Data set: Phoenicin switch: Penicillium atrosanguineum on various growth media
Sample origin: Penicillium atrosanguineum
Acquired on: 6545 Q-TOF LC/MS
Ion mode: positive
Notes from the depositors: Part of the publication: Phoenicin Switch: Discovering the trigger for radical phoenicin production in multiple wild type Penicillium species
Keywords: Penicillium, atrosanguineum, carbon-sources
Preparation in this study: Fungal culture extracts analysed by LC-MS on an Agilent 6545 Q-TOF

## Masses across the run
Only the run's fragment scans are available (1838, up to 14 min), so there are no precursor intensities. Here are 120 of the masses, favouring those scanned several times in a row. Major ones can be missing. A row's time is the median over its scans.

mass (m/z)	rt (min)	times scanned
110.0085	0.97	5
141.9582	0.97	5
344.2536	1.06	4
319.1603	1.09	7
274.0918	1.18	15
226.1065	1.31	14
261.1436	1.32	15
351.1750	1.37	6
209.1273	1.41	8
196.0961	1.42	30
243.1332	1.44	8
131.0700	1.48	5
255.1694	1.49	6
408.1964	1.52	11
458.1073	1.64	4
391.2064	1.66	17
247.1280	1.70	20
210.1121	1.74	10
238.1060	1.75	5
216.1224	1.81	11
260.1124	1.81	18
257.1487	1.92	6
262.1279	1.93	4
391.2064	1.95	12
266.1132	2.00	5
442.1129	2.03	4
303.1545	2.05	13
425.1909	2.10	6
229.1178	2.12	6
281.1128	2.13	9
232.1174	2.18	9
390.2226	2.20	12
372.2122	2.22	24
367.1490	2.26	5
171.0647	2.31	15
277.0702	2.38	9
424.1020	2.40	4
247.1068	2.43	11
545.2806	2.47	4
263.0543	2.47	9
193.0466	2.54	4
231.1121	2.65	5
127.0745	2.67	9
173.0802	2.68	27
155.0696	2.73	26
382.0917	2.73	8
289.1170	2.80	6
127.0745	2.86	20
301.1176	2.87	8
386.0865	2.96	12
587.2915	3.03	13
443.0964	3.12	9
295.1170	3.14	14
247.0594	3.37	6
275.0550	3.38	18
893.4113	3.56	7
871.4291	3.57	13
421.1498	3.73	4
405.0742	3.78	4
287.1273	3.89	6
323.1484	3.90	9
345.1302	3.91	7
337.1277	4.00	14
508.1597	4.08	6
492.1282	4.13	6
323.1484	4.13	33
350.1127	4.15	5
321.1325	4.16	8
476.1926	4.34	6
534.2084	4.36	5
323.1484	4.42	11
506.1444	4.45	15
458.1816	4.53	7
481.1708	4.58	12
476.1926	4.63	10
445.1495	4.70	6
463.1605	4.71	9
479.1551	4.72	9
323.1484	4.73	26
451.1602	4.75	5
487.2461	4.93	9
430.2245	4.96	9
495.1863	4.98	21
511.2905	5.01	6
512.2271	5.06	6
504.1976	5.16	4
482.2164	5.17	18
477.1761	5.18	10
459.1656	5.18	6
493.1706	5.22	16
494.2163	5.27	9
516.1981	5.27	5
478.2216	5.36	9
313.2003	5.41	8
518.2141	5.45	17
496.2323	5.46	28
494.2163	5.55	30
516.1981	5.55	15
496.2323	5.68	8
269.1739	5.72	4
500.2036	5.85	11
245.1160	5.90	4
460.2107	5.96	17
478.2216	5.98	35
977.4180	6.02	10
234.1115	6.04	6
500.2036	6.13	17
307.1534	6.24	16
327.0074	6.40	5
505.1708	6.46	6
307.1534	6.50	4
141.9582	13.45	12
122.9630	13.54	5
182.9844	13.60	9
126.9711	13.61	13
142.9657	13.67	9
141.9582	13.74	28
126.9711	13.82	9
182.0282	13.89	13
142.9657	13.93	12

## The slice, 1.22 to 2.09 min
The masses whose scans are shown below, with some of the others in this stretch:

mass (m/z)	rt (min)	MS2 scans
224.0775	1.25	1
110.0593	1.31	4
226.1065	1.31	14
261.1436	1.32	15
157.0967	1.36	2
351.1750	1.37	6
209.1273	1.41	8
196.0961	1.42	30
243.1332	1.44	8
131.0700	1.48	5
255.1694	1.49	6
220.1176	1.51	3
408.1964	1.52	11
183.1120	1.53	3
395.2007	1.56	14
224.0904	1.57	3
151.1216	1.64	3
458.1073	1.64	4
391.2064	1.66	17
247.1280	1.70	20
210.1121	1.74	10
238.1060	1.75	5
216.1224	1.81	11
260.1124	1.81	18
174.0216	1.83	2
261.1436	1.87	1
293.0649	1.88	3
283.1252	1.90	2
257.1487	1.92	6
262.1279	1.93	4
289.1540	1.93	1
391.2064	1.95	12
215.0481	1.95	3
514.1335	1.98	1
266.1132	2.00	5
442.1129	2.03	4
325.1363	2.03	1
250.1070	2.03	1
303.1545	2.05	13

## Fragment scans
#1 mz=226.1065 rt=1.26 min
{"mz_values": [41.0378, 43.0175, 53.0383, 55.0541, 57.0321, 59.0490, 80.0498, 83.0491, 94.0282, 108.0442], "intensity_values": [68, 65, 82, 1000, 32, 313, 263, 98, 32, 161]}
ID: Likely formula C11H15NO4 ([M+H]+, ion C11H16NO4+). (p = 0.97).
Peak formulas, by exact mass: m/z 41.0378 C3H5+; m/z 43.0175 C2H3O+; m/z 53.0383 C4H5+; m/z 55.0541 C4H7+; m/z 59.0490 C3H7O+; m/z 80.0498 C5H6N+; m/z 83.0491 C5H7O+; m/z 108.0442 C6H6NO+

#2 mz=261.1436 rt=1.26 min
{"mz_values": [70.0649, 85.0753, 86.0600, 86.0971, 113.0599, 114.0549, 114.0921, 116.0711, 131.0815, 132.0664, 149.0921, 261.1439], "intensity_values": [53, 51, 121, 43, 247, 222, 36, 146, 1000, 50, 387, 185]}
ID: Likely CC(=CC(=O)N(O)CCCC(N)C(=O)O)CCO (C11H20N2O5, [M+H]+). (p = 0.77). Class: Carboxylic acids and derivatives.
Peak formulas, by exact mass: m/z 70.0649 C4H8N+; m/z 85.0753 C4H9N2+; m/z 86.0600 C4H8NO+; m/z 86.0971 C5H12N+; m/z 113.0599 C6H9O2+; m/z 114.0549 C5H8NO2+; m/z 116.0711 C5H10NO2+; m/z 131.0815 C5H11N2O2+; m/z 132.0664 C5H10NO3+; m/z 149.0921 C5H13N2O3+; m/z 261.1439 C11H21N2O5+ precursor
Candidates for C11H20N2O5 [M+H]+, with the chance of each: CC(=CC(=O)N(O)CCCC(N)C(=O)O)CCO, p=0.77; not listed, p=0.23

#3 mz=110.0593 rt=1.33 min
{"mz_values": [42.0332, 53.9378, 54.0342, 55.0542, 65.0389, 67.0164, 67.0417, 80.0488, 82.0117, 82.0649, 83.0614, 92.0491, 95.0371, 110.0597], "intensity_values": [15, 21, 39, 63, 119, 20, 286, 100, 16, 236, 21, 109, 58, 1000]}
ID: Ion formula C6H8NO+; adduct and structure open. (p = 1.00). Class: Pyridines and derivatives.
Peak formulas, by exact mass: m/z 42.0332 C2H4N+ (C4H4O lost); m/z 54.0342 C3H4N+ (C3H4O lost); m/z 55.0542 C4H7+ (C2HNO lost); m/z 65.0389 C5H5+ (CH3NO lost); m/z 80.0488 C5H6N+ (CH2O lost); m/z 82.0649 C5H8N+ (CO lost); m/z 92.0491 C6H6N+ (H2O lost); m/z 95.0371 C5H5NO+•; m/z 110.0597 C6H8NO+ precursor

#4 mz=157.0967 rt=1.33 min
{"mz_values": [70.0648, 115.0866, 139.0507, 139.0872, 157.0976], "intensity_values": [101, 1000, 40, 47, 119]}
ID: Likely formula C7H12N2O2 ([M+H]+, ion C7H13N2O2+). (p = 0.84).
Peak formulas, by exact mass: m/z 70.0648 C4H8N+ (C3H5NO2 lost); m/z 115.0866 C5H11N2O+ (C2H2O lost); m/z 139.0872 C7H11N2O+ (H2O lost); m/z 157.0976 C7H13N2O2+ precursor
Candidates for C7H12N2O2 [M+H]+, with the chance of each: CC(=O)NC1CCCNC1=O, p=0.33; not listed, p=0.67

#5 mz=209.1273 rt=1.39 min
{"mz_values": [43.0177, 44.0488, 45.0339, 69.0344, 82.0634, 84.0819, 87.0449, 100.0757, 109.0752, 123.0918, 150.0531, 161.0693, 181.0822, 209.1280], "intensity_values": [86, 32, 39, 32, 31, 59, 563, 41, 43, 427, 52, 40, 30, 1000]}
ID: Ion formula C11H17N2O2+; adduct and structure open. (p = 0.99).
Peak formulas, by exact mass: m/z 43.0177 C2H3O+; m/z 44.0488 C2H6N+; m/z 45.0339 C2H5O+; m/z 69.0344 C4H5O+; m/z 87.0449 C4H7O2+; m/z 100.0757 C5H10NO+; m/z 109.0752 C6H9N2+; m/z 123.0918 C7H11N2+ (C4H6O2 lost); m/z 209.1280 C11H17N2O2+ precursor
Candidates for C11H17N2O2 [M]+, with the chance of each: CC(=O)OCC[n+]1ccc(N(C)C)cc1 (in silico), p=0.13; CN(C)c1cc[n+](CCCC(=O)O)cc1 (in silico), p=0.03; not listed, p=0.84

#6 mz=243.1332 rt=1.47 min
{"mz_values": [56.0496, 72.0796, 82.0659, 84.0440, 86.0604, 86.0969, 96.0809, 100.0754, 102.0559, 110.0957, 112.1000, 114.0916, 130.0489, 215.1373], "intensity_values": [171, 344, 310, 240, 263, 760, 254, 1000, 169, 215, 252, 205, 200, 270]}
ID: Likely formula C11H18N2O4 ([M+H]+, ion C11H19N2O4+). (p = 0.83).
Peak formulas, by exact mass: m/z 56.0496 C3H6N+; m/z 82.0659 C5H8N+; m/z 84.0440 C4H6NO+; m/z 86.0604 C4H8NO+; m/z 86.0969 C5H12N+; m/z 96.0809 C6H10N+; m/z 100.0754 C5H10NO+; m/z 102.0559 C4H8NO2+; m/z 110.0957 C7H12N+; m/z 114.0916 C6H12NO+; m/z 130.0489 C5H8NO3+

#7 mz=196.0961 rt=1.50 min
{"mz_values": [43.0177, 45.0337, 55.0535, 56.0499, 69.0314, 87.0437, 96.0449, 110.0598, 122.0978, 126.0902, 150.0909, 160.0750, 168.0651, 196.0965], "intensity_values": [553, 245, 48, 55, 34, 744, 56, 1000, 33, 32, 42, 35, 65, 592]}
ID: Ion formula C10H14NO3+; adduct and structure open. (p = 1.00).
Peak formulas, by exact mass: m/z 43.0177 C2H3O+; m/z 45.0337 C2H5O+; m/z 55.0535 C4H7+; m/z 56.0499 C3H6N+; m/z 87.0437 C4H7O2+; m/z 96.0449 C5H6NO+; m/z 110.0598 C6H8NO+ (C4H6O2 lost); m/z 150.0909 C9H12NO+ (CH2O2 lost); m/z 168.0651 C8H10NO3+ (C2H4 lost); m/z 196.0965 C10H14NO3+ precursor

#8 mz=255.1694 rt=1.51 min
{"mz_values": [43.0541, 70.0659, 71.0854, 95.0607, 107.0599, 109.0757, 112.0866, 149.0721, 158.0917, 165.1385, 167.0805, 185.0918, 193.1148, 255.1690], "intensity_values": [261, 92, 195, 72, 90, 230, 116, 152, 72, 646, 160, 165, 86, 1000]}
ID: Ion formula C13H23N2O3+; adduct and structure open. (p = 0.97).
Peak formulas, by exact mass: m/z 43.0541 C3H7+; m/z 70.0659 C4H8N+; m/z 71.0854 C5H11+; m/z 95.0607 C5H7N2+; m/z 107.0599 C6H7N2+; m/z 109.0757 C6H9N2+; m/z 165.1385 C10H17N2+ (C3H6O3 lost); m/z 167.0805 C8H11N2O2+ (C5H12O lost); m/z 185.0918 C8H13N2O3+ (C5H10 lost); m/z 255.1690 C13H23N2O3+ precursor

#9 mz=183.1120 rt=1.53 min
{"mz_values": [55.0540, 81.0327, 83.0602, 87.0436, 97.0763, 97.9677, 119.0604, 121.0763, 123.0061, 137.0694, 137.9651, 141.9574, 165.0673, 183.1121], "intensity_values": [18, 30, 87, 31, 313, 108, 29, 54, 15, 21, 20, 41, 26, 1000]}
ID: Ion formula probably C9H15N2O2+. (p = 0.66).
Peak formulas, by exact mass: m/z 55.0540 C4H7+; m/z 81.0327 C5H5O+; m/z 83.0602 C4H7N2+; m/z 87.0436 C4H7O2+ (C5H8N2 lost); m/z 97.0763 C5H9N2+ (C4H6O2 lost); m/z 119.0604 C7H7N2+; m/z 121.0763 C7H9N2+ (C2H6O2 lost); m/z 183.1121 C9H15N2O2+ precursor
Candidates for C9H14N2O2 [M+H]+, with the chance of each: 4-(4,5-dimethylimidazol-1-yl)butanoic acid, Cc1ncn(CCCC(=O)O)c1C, p=0.13; not listed, p=0.87

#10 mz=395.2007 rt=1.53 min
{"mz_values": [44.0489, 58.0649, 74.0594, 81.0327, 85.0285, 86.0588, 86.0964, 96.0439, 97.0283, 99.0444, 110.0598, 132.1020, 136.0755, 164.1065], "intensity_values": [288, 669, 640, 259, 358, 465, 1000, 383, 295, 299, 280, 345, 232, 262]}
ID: Likely formula C16H30N2O9 ([M+H]+, ion C16H31N2O9+). This scan alone may not settle the call. (p = 0.90).
Peak formulas, by exact mass: m/z 44.0489 C2H6N+; m/z 58.0649 C3H8N+; m/z 74.0594 C3H8NO+; m/z 81.0327 C5H5O+; m/z 85.0285 C4H5O2+; m/z 86.0964 C5H12N+; m/z 96.0439 C5H6NO+; m/z 97.0283 C5H5O2+; m/z 99.0444 C5H7O2+; m/z 110.0598 C6H8NO+; m/z 132.1020 C6H14NO2+; m/z 136.0755 C8H10NO+; m/z 164.1065 C10H14NO+

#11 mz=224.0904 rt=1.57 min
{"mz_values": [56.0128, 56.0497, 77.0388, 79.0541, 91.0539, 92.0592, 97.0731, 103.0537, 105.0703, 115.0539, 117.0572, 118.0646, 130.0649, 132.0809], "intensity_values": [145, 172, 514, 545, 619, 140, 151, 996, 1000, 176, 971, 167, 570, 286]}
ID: Likely formula C11H13NO4 ([M+H]+, ion C11H14NO4+). (p = 0.86).
Peak formulas, by exact mass: m/z 56.0128 C2H2NO+; m/z 56.0497 C3H6N+; m/z 77.0388 C6H5+; m/z 79.0541 C6H7+; m/z 91.0539 C7H7+; m/z 103.0537 C8H7+; m/z 105.0703 C8H9+; m/z 115.0539 C9H7+; m/z 117.0572 C8H7N+•; m/z 118.0646 C8H8N+; m/z 130.0649 C9H8N+ (C2H6O4 lost); m/z 132.0809 C9H10N+ (C2H4O4 lost)

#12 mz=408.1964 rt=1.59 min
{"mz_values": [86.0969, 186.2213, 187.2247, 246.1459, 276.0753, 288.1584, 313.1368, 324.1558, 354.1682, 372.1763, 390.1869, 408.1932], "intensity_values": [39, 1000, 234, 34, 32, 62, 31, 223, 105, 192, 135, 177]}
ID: Losses from the precursor: H2O to 390.1869, 2 H2O to 372.1763. Formula candidates: C19H31NNaO7+ 0.34; C16H30N3O9+ 0.25.

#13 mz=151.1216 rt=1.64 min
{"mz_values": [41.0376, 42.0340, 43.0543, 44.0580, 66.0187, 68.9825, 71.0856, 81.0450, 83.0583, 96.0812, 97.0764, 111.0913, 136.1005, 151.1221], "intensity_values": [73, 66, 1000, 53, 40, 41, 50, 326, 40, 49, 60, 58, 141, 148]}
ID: Likely formula C9H14N2 ([M+H]+, ion C9H15N2+). (p = 0.84).
Peak formulas, by exact mass: m/z 41.0376 C3H5+; m/z 42.0340 C2H4N+; m/z 43.0543 C3H7+; m/z 71.0856 C5H11+ (C4H4N2 lost); m/z 81.0450 C4H5N2+ (C5H10 lost); m/z 96.0812 C6H10N+ (C3H5N lost); m/z 97.0764 C5H9N2+ (C4H6 lost); m/z 111.0913 C6H11N2+ (C3H4 lost); m/z 136.1005 C8H12N2+•; m/z 151.1221 C9H15N2+ precursor

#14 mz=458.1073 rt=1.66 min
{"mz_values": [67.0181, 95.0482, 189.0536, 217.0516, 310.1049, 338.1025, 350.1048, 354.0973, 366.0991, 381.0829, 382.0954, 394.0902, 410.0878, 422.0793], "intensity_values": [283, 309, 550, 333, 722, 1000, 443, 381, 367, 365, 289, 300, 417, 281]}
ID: Ion formula probably C22H20NO10+. (p = 0.59).
Peak formulas, by exact mass: m/z 67.0181 C4H3O+; m/z 95.0482 C6H7O+; m/z 189.0536 C11H9O3+; m/z 338.1025 C19H16NO5+; m/z 354.0973 C19H16NO6+; m/z 366.0991 C20H16NO6+ (C2H4O4 lost); m/z 381.0829 C17H17O10+ (C5H3N lost); m/z 394.0902 C21H16NO7+ (CH2O2 + H2O lost); m/z 410.0878 C21H16NO8+ (CH4O2 lost)

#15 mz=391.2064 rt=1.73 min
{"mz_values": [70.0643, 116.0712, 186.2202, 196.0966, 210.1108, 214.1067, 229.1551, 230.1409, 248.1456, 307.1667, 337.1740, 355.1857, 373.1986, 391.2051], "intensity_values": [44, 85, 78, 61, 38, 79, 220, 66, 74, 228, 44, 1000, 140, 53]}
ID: Likely formula C17H30N2O8 ([M+H]+, ion C17H31N2O8+). (p = 0.96). Class: Carboxylic acids and derivatives.
Peak formulas, by exact mass: m/z 70.0643 C4H8N+; m/z 116.0712 C5H10NO2+; m/z 186.2202 C12H28N+; m/z 196.0966 C10H14NO3+; m/z 214.1067 C10H16NO4+; m/z 229.1551 C11H21N2O3+; m/z 307.1667 C16H23N2O4+; m/z 337.1740 C17H25N2O5+ (3 H2O lost); m/z 355.1857 C17H27N2O6+ (2 H2O lost); m/z 373.1986 C17H29N2O7+ (H2O lost); m/z 391.2051 C17H31N2O8+ precursor

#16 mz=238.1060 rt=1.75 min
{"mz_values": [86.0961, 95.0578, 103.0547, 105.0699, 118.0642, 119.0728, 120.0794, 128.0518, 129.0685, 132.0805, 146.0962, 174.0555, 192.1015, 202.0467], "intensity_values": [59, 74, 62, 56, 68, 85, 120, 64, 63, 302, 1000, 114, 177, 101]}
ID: [M+H]+ of C12H15NO4; a weak lead is 1-carboxyethylphenylalanine, CC(NC(Cc1ccccc1)C(=O)O)C(=O)O or something close to it. (p = 0.55). Class: Carboxylic acids and derivatives.
Peak formulas, by exact mass: m/z 86.0961 C5H12N+; m/z 103.0547 C8H7+; m/z 105.0699 C8H9+; m/z 118.0642 C8H8N+; m/z 132.0805 C9H10N+; m/z 146.0962 C10H12N+ (C2H4O4 lost); m/z 174.0555 C10H8NO2+; m/z 192.1015 C11H14NO2+ (CH2O2 lost)
Candidates for C12H15NO4 [M+H]+, with the chance of each: 1-carboxyethylphenylalanine, CC(NC(Cc1ccccc1)C(=O)O)C(=O)O, p=0.48; not listed, p=0.52

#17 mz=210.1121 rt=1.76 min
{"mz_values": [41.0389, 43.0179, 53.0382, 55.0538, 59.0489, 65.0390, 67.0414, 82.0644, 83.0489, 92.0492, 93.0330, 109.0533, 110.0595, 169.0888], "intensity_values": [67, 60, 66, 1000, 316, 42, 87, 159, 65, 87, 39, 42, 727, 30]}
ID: Likely formula C11H15NO3 ([M+H]+, ion C11H16NO3+). (p = 0.86). Class: Pyridines and derivatives.
Peak formulas, by exact mass: m/z 41.0389 C3H5+; m/z 43.0179 C2H3O+; m/z 53.0382 C4H5+; m/z 55.0538 C4H7+; m/z 59.0489 C3H7O+; m/z 65.0390 C5H5+; m/z 82.0644 C5H8N+; m/z 83.0489 C5H7O+; m/z 92.0492 C6H6N+; m/z 110.0595 C6H8NO+
Candidates for C11H15NO3 [M+H]+, with the chance of each: 5-[(2-methyl-3-pyridinyl)oxy]pentanoic acid, Cc1ncccc1OCCCCC(=O)O, p=0.28; not listed, p=0.72

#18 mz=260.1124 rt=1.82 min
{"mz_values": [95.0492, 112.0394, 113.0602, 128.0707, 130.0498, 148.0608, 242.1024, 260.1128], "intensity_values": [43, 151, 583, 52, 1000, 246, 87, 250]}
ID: Likely formula C11H17NO6 ([M+H]+, ion C11H18NO6+). (p = 0.81).
Peak formulas, by exact mass: m/z 95.0492 C6H7O+; m/z 112.0394 C5H6NO2+; m/z 113.0602 C6H9O2+; m/z 128.0707 C6H10NO2+; m/z 130.0498 C5H8NO3+; m/z 148.0608 C5H10NO4+; m/z 242.1024 C11H16NO5+ (H2O lost); m/z 260.1128 C11H18NO6+ precursor

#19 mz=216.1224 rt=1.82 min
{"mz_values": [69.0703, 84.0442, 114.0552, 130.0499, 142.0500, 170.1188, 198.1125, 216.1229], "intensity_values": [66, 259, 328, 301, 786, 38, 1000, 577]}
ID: Likely formula C10H17NO4 ([M+H]+, ion C10H18NO4+). (p = 0.99).
Peak formulas, by exact mass: m/z 69.0703 C5H9+; m/z 84.0442 C4H6NO+; m/z 114.0552 C5H8NO2+; m/z 130.0499 C5H8NO3+ (C5H10O lost); m/z 142.0500 C6H8NO3+ (C4H10O lost); m/z 198.1125 C10H16NO3+ (H2O lost); m/z 216.1229 C10H18NO4+ precursor
Candidates for C10H17NO4 [M+H]+, with the chance of each: CC(C)(O)CCN1C(=O)CCC1C(=O)O, p=0.24; 1-(5-hydroxypentyl)-5-oxopyrrolidine-2-carboxylic acid, O=C(O)C1CCC(=O)N1CCCCCO, p=0.06; not listed, p=0.70

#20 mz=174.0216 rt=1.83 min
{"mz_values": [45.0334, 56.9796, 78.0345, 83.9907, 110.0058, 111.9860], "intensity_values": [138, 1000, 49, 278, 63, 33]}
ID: Likely 2-(1-hydroxyethyl)-1,3-thiazole-4-carboxylic acid, CC(O)c1nc(C(=O)O)cs1 (C6H7NO3S, [M+H]+). (p = 0.72). Class: Azoles.
Peak formulas, by exact mass: m/z 45.0334 C2H5O+; m/z 56.9796 C2HS+; m/z 78.0345 C5H4N+ (CH4O3S lost); m/z 83.9907 C3H2NS+ (C3H6O3 lost); m/z 110.0058 C5H4NS+ (CH2O2 + H2O lost)
Candidates for C6H7NO3S [M+H]+, with the chance of each: 2-(1-hydroxyethyl)-1,3-thiazole-4-carboxylic acid, CC(O)c1nc(C(=O)O)cs1, p=0.72; not listed, p=0.28

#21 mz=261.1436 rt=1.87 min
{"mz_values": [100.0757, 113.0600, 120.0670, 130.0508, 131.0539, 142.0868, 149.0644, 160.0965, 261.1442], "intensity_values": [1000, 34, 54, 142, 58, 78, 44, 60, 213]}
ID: Likely formula C11H20N2O5 ([M+H]+, ion C11H21N2O5+). (p = 0.93).
Peak formulas, by exact mass: m/z 100.0757 C5H10NO+; m/z 130.0508 C5H8NO3+; m/z 142.0868 C7H12NO2+; m/z 160.0965 C7H14NO3+; m/z 261.1442 C11H21N2O5+ precursor
Candidates for C11H20N2O5 [M+H]+, with the chance of each: CC(=O)NCCCCC(=O)NC(C(=O)O)C(C)O (in silico), p=0.21; not listed, p=0.79

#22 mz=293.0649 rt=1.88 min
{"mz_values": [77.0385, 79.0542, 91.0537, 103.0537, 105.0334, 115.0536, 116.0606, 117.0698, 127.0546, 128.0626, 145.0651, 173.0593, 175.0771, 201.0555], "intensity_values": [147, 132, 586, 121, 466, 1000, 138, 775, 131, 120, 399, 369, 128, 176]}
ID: Likely formula C14H12O7 ([M+H]+, ion C14H13O7+). (p = 0.96).
Peak formulas, by exact mass: m/z 77.0385 C6H5+; m/z 79.0542 C6H7+; m/z 91.0537 C7H7+; m/z 103.0537 C8H7+; m/z 105.0334 C7H5O+; m/z 115.0536 C9H7+; m/z 117.0698 C9H9+; m/z 127.0546 C10H7+; m/z 128.0626 C10H8+•; m/z 145.0651 C10H9O+; m/z 173.0593 C11H9O2+; m/z 201.0555 C12H9O3+ (C2H4O4 lost)

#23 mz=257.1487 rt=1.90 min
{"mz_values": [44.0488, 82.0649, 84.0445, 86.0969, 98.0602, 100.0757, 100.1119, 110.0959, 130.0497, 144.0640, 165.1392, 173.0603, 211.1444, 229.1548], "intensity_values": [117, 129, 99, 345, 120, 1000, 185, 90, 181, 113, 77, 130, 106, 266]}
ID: Likely formula C12H20N2O4 ([M+H]+, ion C12H21N2O4+). (p = 0.93). Class: Carboxylic acids and derivatives.
Peak formulas, by exact mass: m/z 44.0488 C2H6N+; m/z 82.0649 C5H8N+; m/z 84.0445 C4H6NO+; m/z 86.0969 C5H12N+; m/z 98.0602 C5H8NO+; m/z 100.0757 C5H10NO+; m/z 100.1119 C6H14N+; m/z 110.0959 C7H12N+; m/z 130.0497 C5H8NO3+; m/z 165.1392 C10H17N2+ (C2H4O4 lost); m/z 211.1444 C11H19N2O2+ (CH2O2 lost); m/z 229.1548 C11H21N2O3+ (CO lost)

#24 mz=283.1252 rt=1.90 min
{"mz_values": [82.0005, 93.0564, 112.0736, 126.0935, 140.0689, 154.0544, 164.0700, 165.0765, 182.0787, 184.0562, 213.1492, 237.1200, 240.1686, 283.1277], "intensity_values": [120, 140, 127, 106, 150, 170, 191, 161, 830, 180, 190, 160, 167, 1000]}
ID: Elutes with scan 21, and together they fit one molecule, C11H20N2O5, as [M+H]+ there and [M+Na]+ here. That would make the ion C11H20N2NaO5+.
Peak formulas, by exact mass: m/z 93.0564 C6H7N+•; m/z 112.0736 C4H11NNaO+; m/z 140.0689 C5H11NNaO2+; m/z 164.0700 C9H10NO2+; m/z 165.0765 C6H13O5+; m/z 182.0787 C7H13NNaO3+; m/z 237.1200 C10H18N2NaO3+ (CH2O2 lost); m/z 283.1277 C11H20N2NaO5+ precursor

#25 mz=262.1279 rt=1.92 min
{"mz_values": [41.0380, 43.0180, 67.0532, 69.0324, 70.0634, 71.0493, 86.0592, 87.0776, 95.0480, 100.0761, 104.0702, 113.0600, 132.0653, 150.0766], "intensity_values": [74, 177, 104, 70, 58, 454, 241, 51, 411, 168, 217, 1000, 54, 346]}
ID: Likely formula C11H19NO6 ([M+H]+, ion C11H20NO6+). (p = 0.96).
Peak formulas, by exact mass: m/z 41.0380 C3H5+; m/z 43.0180 C2H3O+; m/z 67.0532 C5H7+; m/z 69.0324 C4H5O+; m/z 71.0493 C4H7O+; m/z 86.0592 C4H8NO+; m/z 95.0480 C6H7O+; m/z 100.0761 C5H10NO+; m/z 104.0702 C4H10NO2+; m/z 113.0600 C6H9O2+; m/z 132.0653 C5H10NO3+; m/z 150.0766 C5H12NO4+
Candidates for C11H19NO6 [M+H]+, with the chance of each: CC(=CC(=O)N(O)CCCC(O)C(=O)O)CCO (in silico), p=0.16; not listed, p=0.84

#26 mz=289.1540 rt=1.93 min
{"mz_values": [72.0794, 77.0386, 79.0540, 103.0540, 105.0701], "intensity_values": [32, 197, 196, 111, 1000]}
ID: Ion formula C16H21N2O3+; adduct and structure open. (p = 0.99).
Peak formulas, by exact mass: m/z 77.0386 C6H5+; m/z 79.0540 C6H7+; m/z 103.0540 C8H7+; m/z 105.0701 C8H9+

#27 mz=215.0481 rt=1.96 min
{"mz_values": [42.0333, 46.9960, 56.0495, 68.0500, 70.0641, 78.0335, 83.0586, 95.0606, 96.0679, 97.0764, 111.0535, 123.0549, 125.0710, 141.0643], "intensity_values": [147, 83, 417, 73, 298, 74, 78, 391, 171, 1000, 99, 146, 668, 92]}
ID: Ion formula probably C8H11N2O3S+. (p = 0.54).
Peak formulas, by exact mass: m/z 42.0333 C2H4N+; m/z 46.9960 CH3S+; m/z 56.0495 C3H6N+; m/z 68.0500 C4H6N+; m/z 70.0641 C4H8N+; m/z 78.0335 C5H4N+; m/z 95.0606 C5H7N2+; m/z 97.0764 C5H9N2+; m/z 123.0549 C6H7N2O+ (C2H4O2S lost); m/z 125.0710 C6H9N2O+ (C2H2O2S lost)

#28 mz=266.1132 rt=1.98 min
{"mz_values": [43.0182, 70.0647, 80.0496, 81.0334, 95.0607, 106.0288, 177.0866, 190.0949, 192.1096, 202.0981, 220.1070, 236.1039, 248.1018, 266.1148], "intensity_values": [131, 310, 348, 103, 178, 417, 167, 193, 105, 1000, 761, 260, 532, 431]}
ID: Likely formula C12H15N3O4 ([M+H]+, ion C12H16N3O4+). (p = 0.95). Class: Carboxylic acids and derivatives.
Peak formulas, by exact mass: m/z 43.0182 C2H3O+; m/z 70.0647 C4H8N+; m/z 80.0496 C5H6N+; m/z 81.0334 C5H5O+; m/z 95.0607 C5H7N2+; m/z 106.0288 C6H4NO+; m/z 177.0866 C6H13N2O4+ (C6H3N lost); m/z 202.0981 C11H12N3O+ (CH2O2 + H2O lost); m/z 220.1070 C11H14N3O2+ (CH2O2 lost); m/z 236.1039 C11H14N3O3+ (CH2O lost); m/z 248.1018 C12H14N3O3+ (H2O lost); m/z 266.1148 C12H16N3O4+ precursor

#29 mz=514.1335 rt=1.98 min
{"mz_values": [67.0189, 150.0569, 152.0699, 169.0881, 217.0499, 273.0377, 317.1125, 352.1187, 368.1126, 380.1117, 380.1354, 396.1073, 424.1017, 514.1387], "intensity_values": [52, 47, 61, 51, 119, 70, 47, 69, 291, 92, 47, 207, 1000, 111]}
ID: Ion formula probably C25H24NO11+. (p = 0.61).
Peak formulas, by exact mass: m/z 67.0189 C4H3O+; m/z 152.0699 C8H10NO2+; m/z 217.0499 C12H9O4+; m/z 273.0377 C14H9O6+; m/z 352.1187 C20H18NO5+; m/z 368.1126 C20H18NO6+; m/z 380.1117 C21H18NO6+; m/z 396.1073 C21H18NO7+; m/z 424.1017 C22H18NO8+ (C3H6O3 lost); m/z 514.1387 C25H24NO11+ precursor

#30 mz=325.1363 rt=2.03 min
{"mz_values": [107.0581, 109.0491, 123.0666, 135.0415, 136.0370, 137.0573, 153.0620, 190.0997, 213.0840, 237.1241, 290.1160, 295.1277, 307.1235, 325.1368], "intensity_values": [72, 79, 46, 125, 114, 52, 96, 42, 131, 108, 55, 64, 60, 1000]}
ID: Likely CC(=O)NC(CCCN(O)C(=O)C=C(C)CCO)C(=O)O (C13H22N2O6, [M+Na]+). This scan alone may not settle the call. (p = 0.71).
Peak formulas, by exact mass: m/z 107.0581 C4H8N2Na+; m/z 109.0491 C3H9O4+; m/z 135.0415 C6H8NaO2+; m/z 136.0370 C5H7NNaO2+; m/z 137.0573 C6H10NaO2+; m/z 190.0997 C12H14O2+•; m/z 213.0840 C7H14N2NaO4+; m/z 237.1241 C12H17N2O3+; m/z 295.1277 C12H20N2NaO5+ (CH2O lost); m/z 325.1368 C13H22N2NaO6+ precursor
Candidates for C13H22N2O6 [M+Na]+, with the chance of each: CC(=O)NC(CCCN(O)C(=O)C=C(C)CCO)C(=O)O, p=0.71; not listed, p=0.29

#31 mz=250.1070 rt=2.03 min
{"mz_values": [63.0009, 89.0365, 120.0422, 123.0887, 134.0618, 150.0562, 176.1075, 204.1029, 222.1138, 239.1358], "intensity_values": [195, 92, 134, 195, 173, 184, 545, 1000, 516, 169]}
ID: Likely formula C13H15NO4 ([M+H]+, ion C13H16NO4+). (p = 0.89).
Peak formulas, by exact mass: m/z 176.1075 C11H14NO+ (C2H2O3 lost); m/z 204.1029 C12H14NO2+ (CH2O2 lost); m/z 222.1138 C12H16NO3+ (CO lost)
Candidates for C13H15NO4 [M+H]+, with the chance of each: Erinacerin M, CC(=O)c1cn2c(cc1=O)COC(=O)C2C(C)C, p=0.12; not listed, p=0.88

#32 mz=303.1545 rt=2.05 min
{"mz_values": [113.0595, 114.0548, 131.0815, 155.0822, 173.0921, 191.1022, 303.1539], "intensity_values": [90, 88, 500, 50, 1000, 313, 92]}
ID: Elutes with scan 30, and the two masses fit one molecule, C13H22N2O6, as [M+Na]+ there and [M+H]+ here. Likely CC(=O)NC(CCCN(O)C(=O)C=C(C)CCO)C(=O)O (C13H22N2O6, [M+H]+). (p = 0.72).
Peak formulas, by exact mass: m/z 113.0595 C6H9O2+; m/z 114.0548 C5H8NO2+; m/z 131.0815 C5H11N2O2+; m/z 155.0822 C7H11N2O2+; m/z 173.0921 C7H13N2O3+; m/z 191.1022 C7H15N2O4+; m/z 303.1539 C13H23N2O6+ precursor
Candidates for C13H22N2O6 [M+H]+, with the chance of each: CC(=O)NC(CCCN(O)C(=O)C=C(C)CCO)C(=O)O, p=0.72; not listed, p=0.28

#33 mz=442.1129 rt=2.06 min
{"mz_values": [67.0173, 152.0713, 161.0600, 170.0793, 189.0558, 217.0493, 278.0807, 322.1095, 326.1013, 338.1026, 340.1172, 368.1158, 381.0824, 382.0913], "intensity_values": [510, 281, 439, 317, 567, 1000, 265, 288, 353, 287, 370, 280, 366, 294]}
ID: Likely formula C22H19NO9 ([M+H]+, ion C22H20NO9+). (p = 0.86).
Peak formulas, by exact mass: m/z 67.0173 C4H3O+; m/z 152.0713 C8H10NO2+; m/z 161.0600 C10H9O2+; m/z 189.0558 C11H9O3+; m/z 217.0493 C12H9O4+; m/z 278.0807 C17H12NO3+; m/z 326.1013 C18H16NO5+; m/z 338.1026 C19H16NO5+; m/z 340.1172 C19H18NO5+; m/z 381.0824 C20H15NO7+•; m/z 382.0913 C20H16NO7+ (C2H4O2 lost)

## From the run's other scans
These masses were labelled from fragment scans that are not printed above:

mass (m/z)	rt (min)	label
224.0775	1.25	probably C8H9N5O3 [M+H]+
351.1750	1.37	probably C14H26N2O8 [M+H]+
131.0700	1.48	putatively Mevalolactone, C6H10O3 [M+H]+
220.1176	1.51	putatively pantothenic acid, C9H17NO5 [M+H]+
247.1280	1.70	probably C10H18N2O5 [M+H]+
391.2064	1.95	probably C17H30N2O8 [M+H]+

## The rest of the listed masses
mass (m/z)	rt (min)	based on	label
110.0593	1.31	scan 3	C6H8NO+
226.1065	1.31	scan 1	probably C11H15NO4 [M+H]+
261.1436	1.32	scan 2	likely CC(=CC(=O)N(O)CCCC(N)C(=O)O)CCO, C11H20N2O5 [M+H]+
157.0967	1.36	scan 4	probably C7H12N2O2 [M+H]+
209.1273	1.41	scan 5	C11H17N2O2+
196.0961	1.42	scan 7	C10H14NO3+
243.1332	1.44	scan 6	probably C11H18N2O4 [M+H]+
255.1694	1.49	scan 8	C13H23N2O3+
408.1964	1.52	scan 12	unlabelled
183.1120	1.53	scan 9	tentatively C9H15N2O2+
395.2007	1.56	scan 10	probably C16H30N2O9 [M+H]+
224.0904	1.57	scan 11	probably C11H13NO4 [M+H]+
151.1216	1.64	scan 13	probably C9H14N2 [M+H]+
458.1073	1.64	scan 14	tentatively C22H20NO10+
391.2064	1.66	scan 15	probably C17H30N2O8 [M+H]+
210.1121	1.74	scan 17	probably C11H15NO3 [M+H]+
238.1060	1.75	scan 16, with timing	tentatively 1-carboxyethylphenylalanine or an isomer, C12H15NO4 [M+H]+, though it may just be [M+Na]+ of the molecule that gives 216.1224 (C10H17NO4)
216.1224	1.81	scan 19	probably C10H17NO4 [M+H]+
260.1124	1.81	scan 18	probably C11H17NO6 [M+H]+
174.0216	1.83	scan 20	likely 2-(1-hydroxyethyl)-1,3-thiazole-4-carboxylic acid, C6H7NO3S [M+H]+
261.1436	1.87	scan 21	probably C11H20N2O5 [M+H]+
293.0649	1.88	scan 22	probably C14H12O7 [M+H]+
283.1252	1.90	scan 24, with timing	probably [M+Na]+ of the molecule that gives 261.1436 (C11H20N2O5)
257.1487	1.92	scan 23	probably C12H20N2O4 [M+H]+
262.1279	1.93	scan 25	probably C11H19NO6 [M+H]+
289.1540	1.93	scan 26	C16H21N2O3+
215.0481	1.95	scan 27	tentatively C8H11N2O3S+
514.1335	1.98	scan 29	tentatively C25H24NO11+
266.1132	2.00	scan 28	probably C12H15N3O4 [M+H]+
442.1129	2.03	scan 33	probably C22H19NO9 [M+H]+
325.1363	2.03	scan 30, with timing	probably [M+Na]+ of the molecule that gives 303.1545 (likely CC(=O)NC(CCCN(O)C(=O)C=C(C)CCO)C(=O)O)
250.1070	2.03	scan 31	probably C13H15NO4 [M+H]+
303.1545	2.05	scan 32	likely CC(=O)NC(CCCN(O)C(=O)C=C(C)CCO)C(=O)O, C13H22N2O6 [M+H]+

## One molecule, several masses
- At 1.87 min, 2 masses probably come from one molecule, C11H20N2O5: 261.1436 [M+H]+ and 283.1252 [M+Na]+.
- At 2.05 min, 2 masses probably come from one molecule, likely CC(=O)NC(CCCN(O)C(=O)C=C(C)CCO)C(=O)O (C13H22N2O6): 303.1545 [M+H]+ and 325.1363 [M+Na]+.